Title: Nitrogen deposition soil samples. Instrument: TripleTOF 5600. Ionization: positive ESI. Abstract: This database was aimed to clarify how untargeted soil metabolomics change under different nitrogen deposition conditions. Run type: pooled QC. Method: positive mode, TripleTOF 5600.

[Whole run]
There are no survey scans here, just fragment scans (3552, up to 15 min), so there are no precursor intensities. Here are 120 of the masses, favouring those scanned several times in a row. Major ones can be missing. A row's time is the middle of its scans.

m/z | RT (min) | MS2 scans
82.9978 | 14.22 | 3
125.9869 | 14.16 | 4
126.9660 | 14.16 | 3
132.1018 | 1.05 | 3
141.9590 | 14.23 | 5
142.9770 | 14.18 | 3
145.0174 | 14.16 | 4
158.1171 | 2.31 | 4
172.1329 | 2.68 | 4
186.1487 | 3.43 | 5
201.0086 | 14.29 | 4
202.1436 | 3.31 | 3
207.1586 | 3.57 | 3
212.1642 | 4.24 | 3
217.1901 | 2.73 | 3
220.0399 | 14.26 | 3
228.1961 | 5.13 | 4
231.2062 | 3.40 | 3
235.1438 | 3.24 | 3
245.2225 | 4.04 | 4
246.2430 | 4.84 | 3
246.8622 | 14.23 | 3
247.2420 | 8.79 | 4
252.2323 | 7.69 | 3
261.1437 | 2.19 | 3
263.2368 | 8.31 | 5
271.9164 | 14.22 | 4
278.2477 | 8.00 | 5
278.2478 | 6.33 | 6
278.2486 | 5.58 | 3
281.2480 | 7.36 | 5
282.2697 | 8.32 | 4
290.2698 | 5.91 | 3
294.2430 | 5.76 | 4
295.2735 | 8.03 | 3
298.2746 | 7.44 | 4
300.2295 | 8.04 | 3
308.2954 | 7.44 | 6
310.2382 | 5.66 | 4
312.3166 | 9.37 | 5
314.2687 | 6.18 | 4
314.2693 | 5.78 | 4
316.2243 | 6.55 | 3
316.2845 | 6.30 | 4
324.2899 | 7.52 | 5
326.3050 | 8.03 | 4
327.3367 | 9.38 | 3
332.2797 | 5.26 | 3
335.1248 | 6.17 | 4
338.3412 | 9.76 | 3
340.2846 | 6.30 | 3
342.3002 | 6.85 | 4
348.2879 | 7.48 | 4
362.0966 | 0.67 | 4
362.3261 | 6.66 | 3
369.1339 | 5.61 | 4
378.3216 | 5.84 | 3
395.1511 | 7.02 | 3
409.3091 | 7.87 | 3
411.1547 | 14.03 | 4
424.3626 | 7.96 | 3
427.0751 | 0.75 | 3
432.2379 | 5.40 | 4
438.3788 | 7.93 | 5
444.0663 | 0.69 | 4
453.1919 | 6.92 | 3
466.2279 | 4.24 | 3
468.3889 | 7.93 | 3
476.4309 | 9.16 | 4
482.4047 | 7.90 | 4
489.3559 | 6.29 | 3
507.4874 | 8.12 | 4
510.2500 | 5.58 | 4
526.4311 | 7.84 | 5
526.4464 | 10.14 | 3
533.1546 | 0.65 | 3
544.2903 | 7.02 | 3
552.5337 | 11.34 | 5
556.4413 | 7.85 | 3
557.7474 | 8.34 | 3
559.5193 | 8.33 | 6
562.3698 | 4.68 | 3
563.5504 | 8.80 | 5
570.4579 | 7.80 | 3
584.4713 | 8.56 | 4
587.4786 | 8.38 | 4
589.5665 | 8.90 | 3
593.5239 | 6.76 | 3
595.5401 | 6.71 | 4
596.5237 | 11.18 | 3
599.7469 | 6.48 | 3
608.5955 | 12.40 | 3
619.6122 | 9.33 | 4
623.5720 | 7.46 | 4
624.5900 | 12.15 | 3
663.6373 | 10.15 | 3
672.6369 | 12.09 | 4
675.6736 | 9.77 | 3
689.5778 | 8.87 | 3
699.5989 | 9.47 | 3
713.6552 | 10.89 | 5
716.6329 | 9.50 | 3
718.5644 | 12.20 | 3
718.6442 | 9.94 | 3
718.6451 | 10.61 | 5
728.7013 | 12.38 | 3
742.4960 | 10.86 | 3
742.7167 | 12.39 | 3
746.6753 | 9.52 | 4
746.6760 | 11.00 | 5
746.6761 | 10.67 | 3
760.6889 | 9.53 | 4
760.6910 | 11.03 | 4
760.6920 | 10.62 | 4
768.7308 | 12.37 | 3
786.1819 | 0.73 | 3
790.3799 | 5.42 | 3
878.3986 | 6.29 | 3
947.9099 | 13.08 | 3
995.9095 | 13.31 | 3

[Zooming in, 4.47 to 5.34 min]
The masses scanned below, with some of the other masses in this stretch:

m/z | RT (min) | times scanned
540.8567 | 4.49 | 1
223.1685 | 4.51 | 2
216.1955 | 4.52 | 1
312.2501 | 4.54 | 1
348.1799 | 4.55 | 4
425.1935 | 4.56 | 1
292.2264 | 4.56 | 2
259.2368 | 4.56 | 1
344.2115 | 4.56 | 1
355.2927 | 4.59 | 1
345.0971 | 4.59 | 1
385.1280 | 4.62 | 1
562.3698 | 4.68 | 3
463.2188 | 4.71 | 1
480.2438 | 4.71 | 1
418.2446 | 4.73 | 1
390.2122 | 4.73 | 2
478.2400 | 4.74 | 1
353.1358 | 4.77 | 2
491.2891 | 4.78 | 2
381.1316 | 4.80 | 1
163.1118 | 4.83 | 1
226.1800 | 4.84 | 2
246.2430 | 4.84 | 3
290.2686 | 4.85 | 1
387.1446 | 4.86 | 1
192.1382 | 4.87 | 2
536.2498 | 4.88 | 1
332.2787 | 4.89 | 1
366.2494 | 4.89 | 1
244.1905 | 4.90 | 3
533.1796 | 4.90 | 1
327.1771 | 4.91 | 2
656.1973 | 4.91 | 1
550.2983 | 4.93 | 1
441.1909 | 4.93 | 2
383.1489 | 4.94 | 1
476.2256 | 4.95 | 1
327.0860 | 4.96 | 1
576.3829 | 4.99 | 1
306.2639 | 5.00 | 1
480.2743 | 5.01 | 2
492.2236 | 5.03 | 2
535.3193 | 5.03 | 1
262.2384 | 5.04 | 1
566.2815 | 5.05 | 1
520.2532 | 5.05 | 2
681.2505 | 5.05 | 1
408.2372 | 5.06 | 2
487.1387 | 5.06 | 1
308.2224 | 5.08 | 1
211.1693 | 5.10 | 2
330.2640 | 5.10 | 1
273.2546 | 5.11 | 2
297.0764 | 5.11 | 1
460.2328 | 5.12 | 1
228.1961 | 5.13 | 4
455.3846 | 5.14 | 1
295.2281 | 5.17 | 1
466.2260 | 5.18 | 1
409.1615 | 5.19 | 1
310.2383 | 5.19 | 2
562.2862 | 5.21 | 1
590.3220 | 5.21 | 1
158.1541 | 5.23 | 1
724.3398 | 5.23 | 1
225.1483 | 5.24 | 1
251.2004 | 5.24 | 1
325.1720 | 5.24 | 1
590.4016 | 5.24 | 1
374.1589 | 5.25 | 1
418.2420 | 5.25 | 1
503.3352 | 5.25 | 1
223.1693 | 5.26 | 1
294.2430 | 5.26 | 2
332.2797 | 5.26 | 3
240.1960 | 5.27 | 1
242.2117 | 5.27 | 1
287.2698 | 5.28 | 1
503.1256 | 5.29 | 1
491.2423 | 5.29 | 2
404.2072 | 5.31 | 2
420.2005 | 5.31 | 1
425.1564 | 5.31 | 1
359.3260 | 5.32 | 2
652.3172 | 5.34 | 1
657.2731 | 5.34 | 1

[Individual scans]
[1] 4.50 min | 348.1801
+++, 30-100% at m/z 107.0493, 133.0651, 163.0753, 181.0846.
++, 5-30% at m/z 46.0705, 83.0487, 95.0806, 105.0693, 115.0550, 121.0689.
Ion C19H26NO5+, likely [M+NH4]+ of C19H22O5; structure open.
Fragment ions:
83.0487 = C5H7O+
105.0693 = C8H9+
107.0493 = C7H7O+
115.0550 = C9H7+
133.0651 = C9H9O+
163.0753 = C10H11O2+
181.0846 = C10H13O3+
Ranked candidates for C19H22O5 [M+NH4]+:
0.59 OCC(O)COc1ccc(Cc2ccc(OCC3CO3)cc2)cc1
0.41 other

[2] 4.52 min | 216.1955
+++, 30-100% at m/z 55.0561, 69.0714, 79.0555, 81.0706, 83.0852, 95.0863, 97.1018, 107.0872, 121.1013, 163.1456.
Composition C12H26NO2+; not identified further.
Fragment ions:
69.0714 = C5H9+
79.0555 = C6H7+
81.0706 = C6H9+
83.0852 = C6H11+
95.0863 = C7H11+
97.1018 = C7H13+
121.1013 = C9H13+
Ranked candidates for C12H25NO2 [M+H]+:
0.15 12-hydroxydodecanamide, NC(=O)CCCCCCCCCCCO
0.07 3-hydroxydodecanamide, CCCCCCCCCC(O)CC(N)=O
0.78 other

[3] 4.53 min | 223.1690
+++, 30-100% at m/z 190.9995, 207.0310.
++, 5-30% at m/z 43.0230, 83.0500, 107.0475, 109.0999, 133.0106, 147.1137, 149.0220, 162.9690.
Ion C14H23O2+, likely [M+H]+ of C14H22O2; structure open. Much of the strong signal is not assigned to this ion.

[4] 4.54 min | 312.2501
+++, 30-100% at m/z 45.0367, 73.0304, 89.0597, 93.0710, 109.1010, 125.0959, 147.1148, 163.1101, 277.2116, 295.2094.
Tentative composition C18H34NO3+. This ion alone may not settle the call.

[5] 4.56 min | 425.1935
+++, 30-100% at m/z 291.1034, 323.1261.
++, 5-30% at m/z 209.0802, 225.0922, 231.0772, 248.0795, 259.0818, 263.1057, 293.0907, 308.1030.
Composition C25H29O6+; not identified further.
Fragment ions:
209.0802 = C11H13O4+
225.0922 = C15H13O2+
263.1057 = C18H15O2+
291.1034 = C19H15O3+
323.1261 = C20H19O4+

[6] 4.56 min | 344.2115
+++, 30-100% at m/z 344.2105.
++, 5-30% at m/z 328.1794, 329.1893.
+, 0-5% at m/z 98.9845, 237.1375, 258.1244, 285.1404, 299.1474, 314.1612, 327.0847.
Composition C23H26N3+; not identified further.
Fragment ions:
237.1375 = C16H17N2+
285.1404 = C20H17N2+
328.1794 = C22H22N3+
344.2105 = C23H26N3+ precursor

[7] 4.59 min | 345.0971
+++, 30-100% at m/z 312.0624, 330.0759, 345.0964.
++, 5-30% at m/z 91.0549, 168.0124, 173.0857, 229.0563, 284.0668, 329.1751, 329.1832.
Ion C18H17O7+, likely [M+H]+ of C18H16O7; structure open.
Fragment ions:
91.0549 = C7H7+
345.0964 = C18H17O7+ precursor

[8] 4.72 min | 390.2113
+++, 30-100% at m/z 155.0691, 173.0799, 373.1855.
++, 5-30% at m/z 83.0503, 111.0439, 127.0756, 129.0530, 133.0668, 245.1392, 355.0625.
Ion C18H32NO8+, likely [M+NH4]+ of C18H28O8; structure open. Class: Carboxylic acids and derivatives.
Fragment ions:
83.0503 = C5H7O+
111.0439 = C6H7O2+
127.0756 = C7H11O2+
155.0691 = C8H11O3+
173.0799 = C8H13O4+
245.1392 = C12H21O5+
373.1855 = C18H29O8+
Ranked candidates for C18H28O8 [M+NH4]+:
0.11 O=C1CCCCC(=O)OCCOC(=O)CCCCC(=O)OCCCCO1 (in silico)
0.89 other

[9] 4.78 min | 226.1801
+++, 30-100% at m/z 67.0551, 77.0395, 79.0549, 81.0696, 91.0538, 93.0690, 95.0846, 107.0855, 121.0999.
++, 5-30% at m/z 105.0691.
Composition C13H24NO2+; not identified further.
Fragment ions:
67.0551 = C5H7+
77.0395 = C6H5+
79.0549 = C6H7+
81.0696 = C6H9+
91.0538 = C7H7+
93.0690 = C7H9+
95.0846 = C7H11+
105.0691 = C8H9+
107.0855 = C8H11+
121.0999 = C9H13+

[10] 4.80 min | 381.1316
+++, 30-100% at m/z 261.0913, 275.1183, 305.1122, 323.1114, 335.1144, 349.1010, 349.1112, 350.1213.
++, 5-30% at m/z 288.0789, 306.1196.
Unassigned.

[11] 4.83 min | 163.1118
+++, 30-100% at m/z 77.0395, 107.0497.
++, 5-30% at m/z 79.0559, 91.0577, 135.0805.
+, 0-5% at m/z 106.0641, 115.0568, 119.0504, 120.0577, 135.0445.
Composition C11H15O+; not identified further.
Fragment ions:
77.0395 = C6H5+
107.0497 = C7H7O+
119.0504 = C8H7O+
135.0805 = C9H11O+

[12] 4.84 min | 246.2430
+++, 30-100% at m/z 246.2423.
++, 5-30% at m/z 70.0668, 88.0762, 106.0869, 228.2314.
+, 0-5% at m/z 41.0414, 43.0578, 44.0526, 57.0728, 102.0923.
Composition C14H32NO2+; not identified further.
Fragment ions:
228.2314 = C14H30NO+
246.2423 = C14H32NO2+ precursor

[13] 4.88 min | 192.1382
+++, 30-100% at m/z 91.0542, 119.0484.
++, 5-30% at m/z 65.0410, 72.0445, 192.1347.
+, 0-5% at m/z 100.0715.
Composition C12H18NO+; not identified further.
Fragment ions:
72.0445 = C3H6NO+
91.0542 = C7H7+
119.0484 = C8H7O+

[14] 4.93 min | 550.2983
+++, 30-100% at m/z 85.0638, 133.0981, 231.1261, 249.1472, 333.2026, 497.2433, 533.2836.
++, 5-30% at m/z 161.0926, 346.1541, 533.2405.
Tentative composition C29H44NO9+. A better scan would help confirm this.

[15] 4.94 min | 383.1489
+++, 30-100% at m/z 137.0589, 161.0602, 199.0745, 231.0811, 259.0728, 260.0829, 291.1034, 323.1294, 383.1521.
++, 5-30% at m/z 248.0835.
Composition C22H23O6+; not identified further.
Fragment ions:
137.0589 = C8H9O2+
161.0602 = C10H9O2+
199.0745 = C13H11O2+
231.0811 = C17H11O+
291.1034 = C19H15O3+
323.1294 = C20H19O4+
383.1521 = C22H23O6+ precursor

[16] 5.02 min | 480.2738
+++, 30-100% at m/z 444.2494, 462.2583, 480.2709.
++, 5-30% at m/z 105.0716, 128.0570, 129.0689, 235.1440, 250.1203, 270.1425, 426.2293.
Tentative composition C29H38NO5+.

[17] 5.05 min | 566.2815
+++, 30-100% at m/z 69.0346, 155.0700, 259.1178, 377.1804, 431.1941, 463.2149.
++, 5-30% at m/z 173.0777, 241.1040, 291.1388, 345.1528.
Composition C25H44NO13+; not identified further.
Fragment ions:
69.0346 = C4H5O+
155.0700 = C8H11O3+
259.1178 = C12H19O6+
291.1388 = C20H19O2+
345.1528 = C16H25O8+
377.1804 = C17H29O9+
463.2149 = C21H35O11+

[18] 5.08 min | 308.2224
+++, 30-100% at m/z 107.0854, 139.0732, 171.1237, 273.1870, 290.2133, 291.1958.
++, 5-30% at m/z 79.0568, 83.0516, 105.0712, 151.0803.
Composition C18H30NO3+; not identified further.
Fragment ions:
105.0712 = C8H9+
107.0854 = C8H11+
273.1870 = C18H25O2+
290.2133 = C18H28NO2+
291.1958 = C18H27O3+

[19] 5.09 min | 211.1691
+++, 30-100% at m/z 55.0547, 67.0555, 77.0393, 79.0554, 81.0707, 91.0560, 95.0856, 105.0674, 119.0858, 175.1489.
Composition C13H23O2+; not identified further.
Fragment ions:
55.0547 = C4H7+
67.0555 = C5H7+
77.0393 = C6H5+
79.0554 = C6H7+
81.0707 = C6H9+
95.0856 = C7H11+
175.1489 = C13H19+

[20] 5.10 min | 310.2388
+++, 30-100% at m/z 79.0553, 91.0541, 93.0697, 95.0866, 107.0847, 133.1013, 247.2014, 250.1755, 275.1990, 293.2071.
Composition C18H32NO3+; not identified further.
Fragment ions:
79.0553 = C6H7+
91.0541 = C7H7+
93.0697 = C7H9+
95.0866 = C7H11+
107.0847 = C8H11+
133.1013 = C10H13+
275.1990 = C18H27O2+
Ranked candidates for C18H28O3 [M+NH4]+:
0.15 17beta-Hydroxy-2-oxa-5alpha-androstan-3-one, CC12CCC3C(CCC4CC(=O)OCC43C)C1CCC2O
0.85 other

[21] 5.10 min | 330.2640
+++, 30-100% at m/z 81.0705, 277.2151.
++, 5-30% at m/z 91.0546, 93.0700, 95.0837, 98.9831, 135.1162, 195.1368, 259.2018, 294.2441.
Composition C18H36NO4+; not identified further.
Fragment ions:
81.0705 = C6H9+
91.0546 = C7H7+
93.0700 = C7H9+
135.1162 = C10H15+
277.2151 = C18H29O2+
294.2441 = C18H32NO2+

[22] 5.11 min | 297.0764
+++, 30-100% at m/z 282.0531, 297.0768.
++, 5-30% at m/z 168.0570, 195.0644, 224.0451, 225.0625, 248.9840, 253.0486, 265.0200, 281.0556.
Composition C17H13O5+; not identified further.
Fragment ions:
253.0486 = C15H9O4+
297.0768 = C17H13O5+ precursor

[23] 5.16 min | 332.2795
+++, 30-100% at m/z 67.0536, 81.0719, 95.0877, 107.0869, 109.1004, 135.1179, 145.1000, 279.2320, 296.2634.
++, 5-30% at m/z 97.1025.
Tentative composition C18H38NO4+.
Fragment ions:
67.0536 = C5H7+
97.1025 = C7H13+
107.0869 = C8H11+
109.1004 = C8H13+
135.1179 = C10H15+
145.1000 = C11H13+
279.2320 = C18H31O2+

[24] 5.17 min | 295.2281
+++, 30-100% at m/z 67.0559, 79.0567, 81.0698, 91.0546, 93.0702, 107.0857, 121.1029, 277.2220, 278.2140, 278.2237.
Fragments with one fitting formula: 107.0857 C8H11+, 93.0702 C7H9+, 91.0546 C7H7+. Commonly read as 91.0546 (benzyl or tropylium), though other structures fit.

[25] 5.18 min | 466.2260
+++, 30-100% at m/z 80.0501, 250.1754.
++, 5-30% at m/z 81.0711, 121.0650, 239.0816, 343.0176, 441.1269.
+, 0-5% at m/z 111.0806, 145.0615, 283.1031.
Fragments with one fitting formula: 81.0711 C6H9+, 80.0501 C5H6N+.

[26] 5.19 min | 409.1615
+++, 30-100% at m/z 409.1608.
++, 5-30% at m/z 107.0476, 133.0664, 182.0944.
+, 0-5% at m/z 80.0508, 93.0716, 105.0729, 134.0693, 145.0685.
Ion C22H26NaO6+, likely [M+Na]+ of C22H26O6; structure open. This ion alone may not settle the call.
Fragment ions:
107.0476 = C5H8NaO+
133.0664 = C9H9O+
409.1608 = C22H26NaO6+ precursor

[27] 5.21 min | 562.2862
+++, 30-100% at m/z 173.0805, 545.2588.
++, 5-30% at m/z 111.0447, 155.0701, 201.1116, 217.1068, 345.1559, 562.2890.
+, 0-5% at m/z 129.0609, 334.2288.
Tentative composition C26H44NO12+.
Fragment ions:
111.0447 = C6H7O2+
155.0701 = C8H11O3+
173.0805 = C8H13O4+
201.1116 = C10H17O4+
217.1068 = C10H17O5+
345.1559 = C16H25O8+
545.2588 = C26H41O12+
562.2890 = C26H44NO12+ precursor

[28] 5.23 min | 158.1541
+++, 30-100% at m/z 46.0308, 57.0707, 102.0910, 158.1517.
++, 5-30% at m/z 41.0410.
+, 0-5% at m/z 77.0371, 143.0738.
Neutral losses: C4H8 to 102.0910. Fragments with one fitting formula: 57.0707 C4H9+.

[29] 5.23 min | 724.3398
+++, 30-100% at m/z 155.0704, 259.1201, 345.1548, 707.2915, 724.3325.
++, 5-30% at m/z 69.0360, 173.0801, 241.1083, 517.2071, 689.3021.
Composition C32H54NO17+; not identified further. Class: Carboxylic acids and derivatives. A better scan would help confirm this.
Fragment ions:
155.0704 = C8H11O3+
173.0801 = C8H13O4+
241.1083 = C12H17O5+
345.1548 = C16H25O8+
689.3021 = C32H49O16+
724.3325 = C32H54NO17+ precursor

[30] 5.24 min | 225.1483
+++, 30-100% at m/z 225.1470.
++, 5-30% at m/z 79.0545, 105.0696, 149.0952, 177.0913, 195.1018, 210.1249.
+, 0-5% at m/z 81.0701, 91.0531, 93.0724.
Ion C13H21O3+, likely [M+H]+ of C13H20O3; structure open.
Fragment ions:
79.0545 = C6H7+
81.0701 = C6H9+
91.0531 = C7H7+
105.0696 = C8H9+
149.0952 = C10H13O+
177.0913 = C11H13O2+
195.1018 = C11H15O3+
225.1470 = C13H21O3+ precursor

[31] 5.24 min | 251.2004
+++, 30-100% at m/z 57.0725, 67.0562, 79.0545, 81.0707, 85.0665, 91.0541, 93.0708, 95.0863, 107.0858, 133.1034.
Composition C16H27O2+; not identified further.
Fragment ions:
79.0545 = C6H7+
81.0707 = C6H9+
91.0541 = C7H7+
93.0708 = C7H9+
95.0863 = C7H11+
107.0858 = C8H11+

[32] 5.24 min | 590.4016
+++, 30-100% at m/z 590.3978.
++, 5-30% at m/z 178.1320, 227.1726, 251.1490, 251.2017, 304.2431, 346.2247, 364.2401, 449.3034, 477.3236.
Ion C30H52N7O5+, likely [M+H]+ of C30H51N7O5; structure open. A better scan would help confirm this.
Fragment ions:
251.2017 = C16H27O2+
304.2431 = C12H30N7O2+
346.2247 = C18H28N5O2+
449.3034 = C25H41N2O5+
477.3236 = C29H41N4O2+
590.3978 = C30H52N7O5+ precursor

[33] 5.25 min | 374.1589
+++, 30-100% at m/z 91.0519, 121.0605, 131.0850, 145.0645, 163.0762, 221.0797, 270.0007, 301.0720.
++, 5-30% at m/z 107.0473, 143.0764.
Tentative composition C20H24NO6+.
Fragment ions:
131.0850 = C10H11+
145.0645 = C10H9O+
163.0762 = C10H11O2+
221.0797 = C12H13O4+
301.0720 = C16H13O6+

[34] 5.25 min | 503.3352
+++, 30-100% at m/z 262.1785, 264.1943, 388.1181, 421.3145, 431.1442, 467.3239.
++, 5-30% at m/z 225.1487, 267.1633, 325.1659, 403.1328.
Tentative composition C30H47O6+. A better scan would help confirm this.
Fragment ions:
225.1487 = C13H21O3+
325.1659 = C17H25O6+
421.3145 = C29H41O2+

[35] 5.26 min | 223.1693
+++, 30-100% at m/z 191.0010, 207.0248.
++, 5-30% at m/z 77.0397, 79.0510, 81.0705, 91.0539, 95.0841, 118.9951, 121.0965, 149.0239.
Tentative composition C14H23O2+. Much of the strong signal is not assigned to this ion.

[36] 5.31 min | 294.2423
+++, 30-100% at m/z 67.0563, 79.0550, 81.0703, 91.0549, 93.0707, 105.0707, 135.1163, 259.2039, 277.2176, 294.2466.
Neutral losses: NH3 to 277.2176, H2O + NH3 to 259.2039. Candidate ion formulas, none certain: C18H32NO2+, score 0.89. Under C18H32NO2+: assigned product ions: 277.2176 C18H29O2+, 259.2039 C18H27O+, 135.1163 C10H15+, 105.0707 C8H9+, 93.0707 C7H9+, 91.0549 C7H7+, 81.0703 C6H9+, 79.0550 C6H7+.

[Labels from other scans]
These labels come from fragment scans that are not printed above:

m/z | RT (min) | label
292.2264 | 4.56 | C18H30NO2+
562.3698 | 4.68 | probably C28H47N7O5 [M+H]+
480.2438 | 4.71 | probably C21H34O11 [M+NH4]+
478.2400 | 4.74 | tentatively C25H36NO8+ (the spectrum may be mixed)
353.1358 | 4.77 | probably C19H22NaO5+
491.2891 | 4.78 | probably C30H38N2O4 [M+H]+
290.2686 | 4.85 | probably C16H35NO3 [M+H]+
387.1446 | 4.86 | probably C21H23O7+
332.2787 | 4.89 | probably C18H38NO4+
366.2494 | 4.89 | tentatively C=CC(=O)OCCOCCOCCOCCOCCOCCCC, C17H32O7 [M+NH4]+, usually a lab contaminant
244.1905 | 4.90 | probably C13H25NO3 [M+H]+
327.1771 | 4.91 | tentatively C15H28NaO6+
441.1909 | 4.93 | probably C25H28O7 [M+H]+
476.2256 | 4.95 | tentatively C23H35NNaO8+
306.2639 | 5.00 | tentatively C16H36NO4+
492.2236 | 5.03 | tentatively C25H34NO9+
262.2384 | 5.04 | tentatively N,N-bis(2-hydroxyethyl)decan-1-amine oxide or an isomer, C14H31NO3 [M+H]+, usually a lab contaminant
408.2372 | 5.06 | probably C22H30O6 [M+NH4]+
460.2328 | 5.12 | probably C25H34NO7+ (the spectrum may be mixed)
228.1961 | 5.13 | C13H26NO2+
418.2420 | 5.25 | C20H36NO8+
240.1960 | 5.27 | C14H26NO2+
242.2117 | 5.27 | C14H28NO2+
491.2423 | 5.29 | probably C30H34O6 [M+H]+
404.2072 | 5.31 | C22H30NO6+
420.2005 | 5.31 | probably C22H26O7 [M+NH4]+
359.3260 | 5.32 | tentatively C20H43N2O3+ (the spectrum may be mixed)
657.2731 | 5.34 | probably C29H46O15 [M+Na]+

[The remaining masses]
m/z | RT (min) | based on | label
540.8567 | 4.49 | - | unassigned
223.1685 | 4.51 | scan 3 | probably C14H22O2 [M+H]+ (the spectrum may be mixed)
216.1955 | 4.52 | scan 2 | C12H26NO2+
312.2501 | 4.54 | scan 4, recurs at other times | tentatively C18H34NO3+ (perhaps background, or a peak's tail)
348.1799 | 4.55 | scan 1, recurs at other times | probably C19H22O5 [M+NH4]+ (perhaps background, or a peak's tail)
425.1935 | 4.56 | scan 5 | C25H29O6+
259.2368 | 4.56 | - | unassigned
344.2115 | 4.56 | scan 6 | C23H26N3+
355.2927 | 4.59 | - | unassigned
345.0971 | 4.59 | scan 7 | probably C18H16O7 [M+H]+
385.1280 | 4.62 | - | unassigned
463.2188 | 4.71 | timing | probably [M+H]+ of the molecule that gives 480.2438 (C21H34O11)
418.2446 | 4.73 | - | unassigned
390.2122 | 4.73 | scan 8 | probably C18H28O8 [M+NH4]+
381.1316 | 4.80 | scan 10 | unassigned
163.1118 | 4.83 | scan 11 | C11H15O+
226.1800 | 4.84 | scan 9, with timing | probably [M+H-H2O]+ of the molecule that gives 244.1905 (C13H25NO3)
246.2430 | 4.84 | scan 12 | C14H32NO2+
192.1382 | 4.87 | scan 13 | C12H18NO+
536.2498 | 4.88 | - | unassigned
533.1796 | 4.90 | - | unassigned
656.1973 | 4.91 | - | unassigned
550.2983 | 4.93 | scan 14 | tentatively C29H44NO9+
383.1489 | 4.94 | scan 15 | C22H23O6+
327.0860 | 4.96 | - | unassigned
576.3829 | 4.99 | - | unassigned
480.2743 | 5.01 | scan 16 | tentatively C29H38NO5+
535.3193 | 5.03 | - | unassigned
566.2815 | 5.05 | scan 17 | C25H44NO13+
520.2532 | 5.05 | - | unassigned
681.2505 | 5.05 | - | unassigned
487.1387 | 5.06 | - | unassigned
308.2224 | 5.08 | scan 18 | C18H30NO3+
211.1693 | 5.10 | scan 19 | C13H23O2+
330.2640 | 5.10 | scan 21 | C18H36NO4+
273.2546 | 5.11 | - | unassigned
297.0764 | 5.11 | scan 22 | C17H13O5+
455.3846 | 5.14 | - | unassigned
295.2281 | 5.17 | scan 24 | unassigned
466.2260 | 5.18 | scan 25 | unassigned
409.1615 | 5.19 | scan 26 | probably C22H26O6 [M+Na]+
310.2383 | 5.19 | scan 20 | C18H32NO3+
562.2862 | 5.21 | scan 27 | tentatively C26H44NO12+
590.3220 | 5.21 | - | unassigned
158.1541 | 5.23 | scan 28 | unassigned
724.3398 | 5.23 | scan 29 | probably C32H54NO17+
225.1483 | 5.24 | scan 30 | probably C13H20O3 [M+H]+
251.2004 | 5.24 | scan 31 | C16H27O2+
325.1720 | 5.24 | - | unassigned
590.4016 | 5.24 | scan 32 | probably C30H51N7O5 [M+H]+
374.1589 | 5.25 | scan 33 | tentatively C20H24NO6+
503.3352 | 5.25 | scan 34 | tentatively C30H47O6+
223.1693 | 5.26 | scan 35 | tentatively C14H23O2+ (the spectrum may be mixed)
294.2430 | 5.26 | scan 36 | unassigned
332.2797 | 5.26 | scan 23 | tentatively C18H38NO4+
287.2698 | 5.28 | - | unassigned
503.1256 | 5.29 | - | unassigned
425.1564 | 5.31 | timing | probably [M+Na]+ of the molecule that gives 420.2005 (C22H26O7)
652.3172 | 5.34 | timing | probably [M+NH4]+ of the molecule that gives 657.2731 (C29H46O15)

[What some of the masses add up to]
- At 4.71 min, 2 masses probably come from one molecule, C21H34O11: 480.2438 [M+NH4]+ and 463.2188 [M+H]+.
- At 4.90 min, 2 masses probably come from one molecule, C13H25NO3: 244.1905 [M+H]+ and 226.1800 [M+H-H2O]+.
- At 5.31 min, 2 masses probably come from one molecule, C22H26O7: 420.2005 [M+NH4]+ and 425.1564 [M+Na]+.
- At 5.34 min, 2 masses probably come from one molecule, C29H46O15: 657.2731 [M+Na]+ and 652.3172 [M+NH4]+.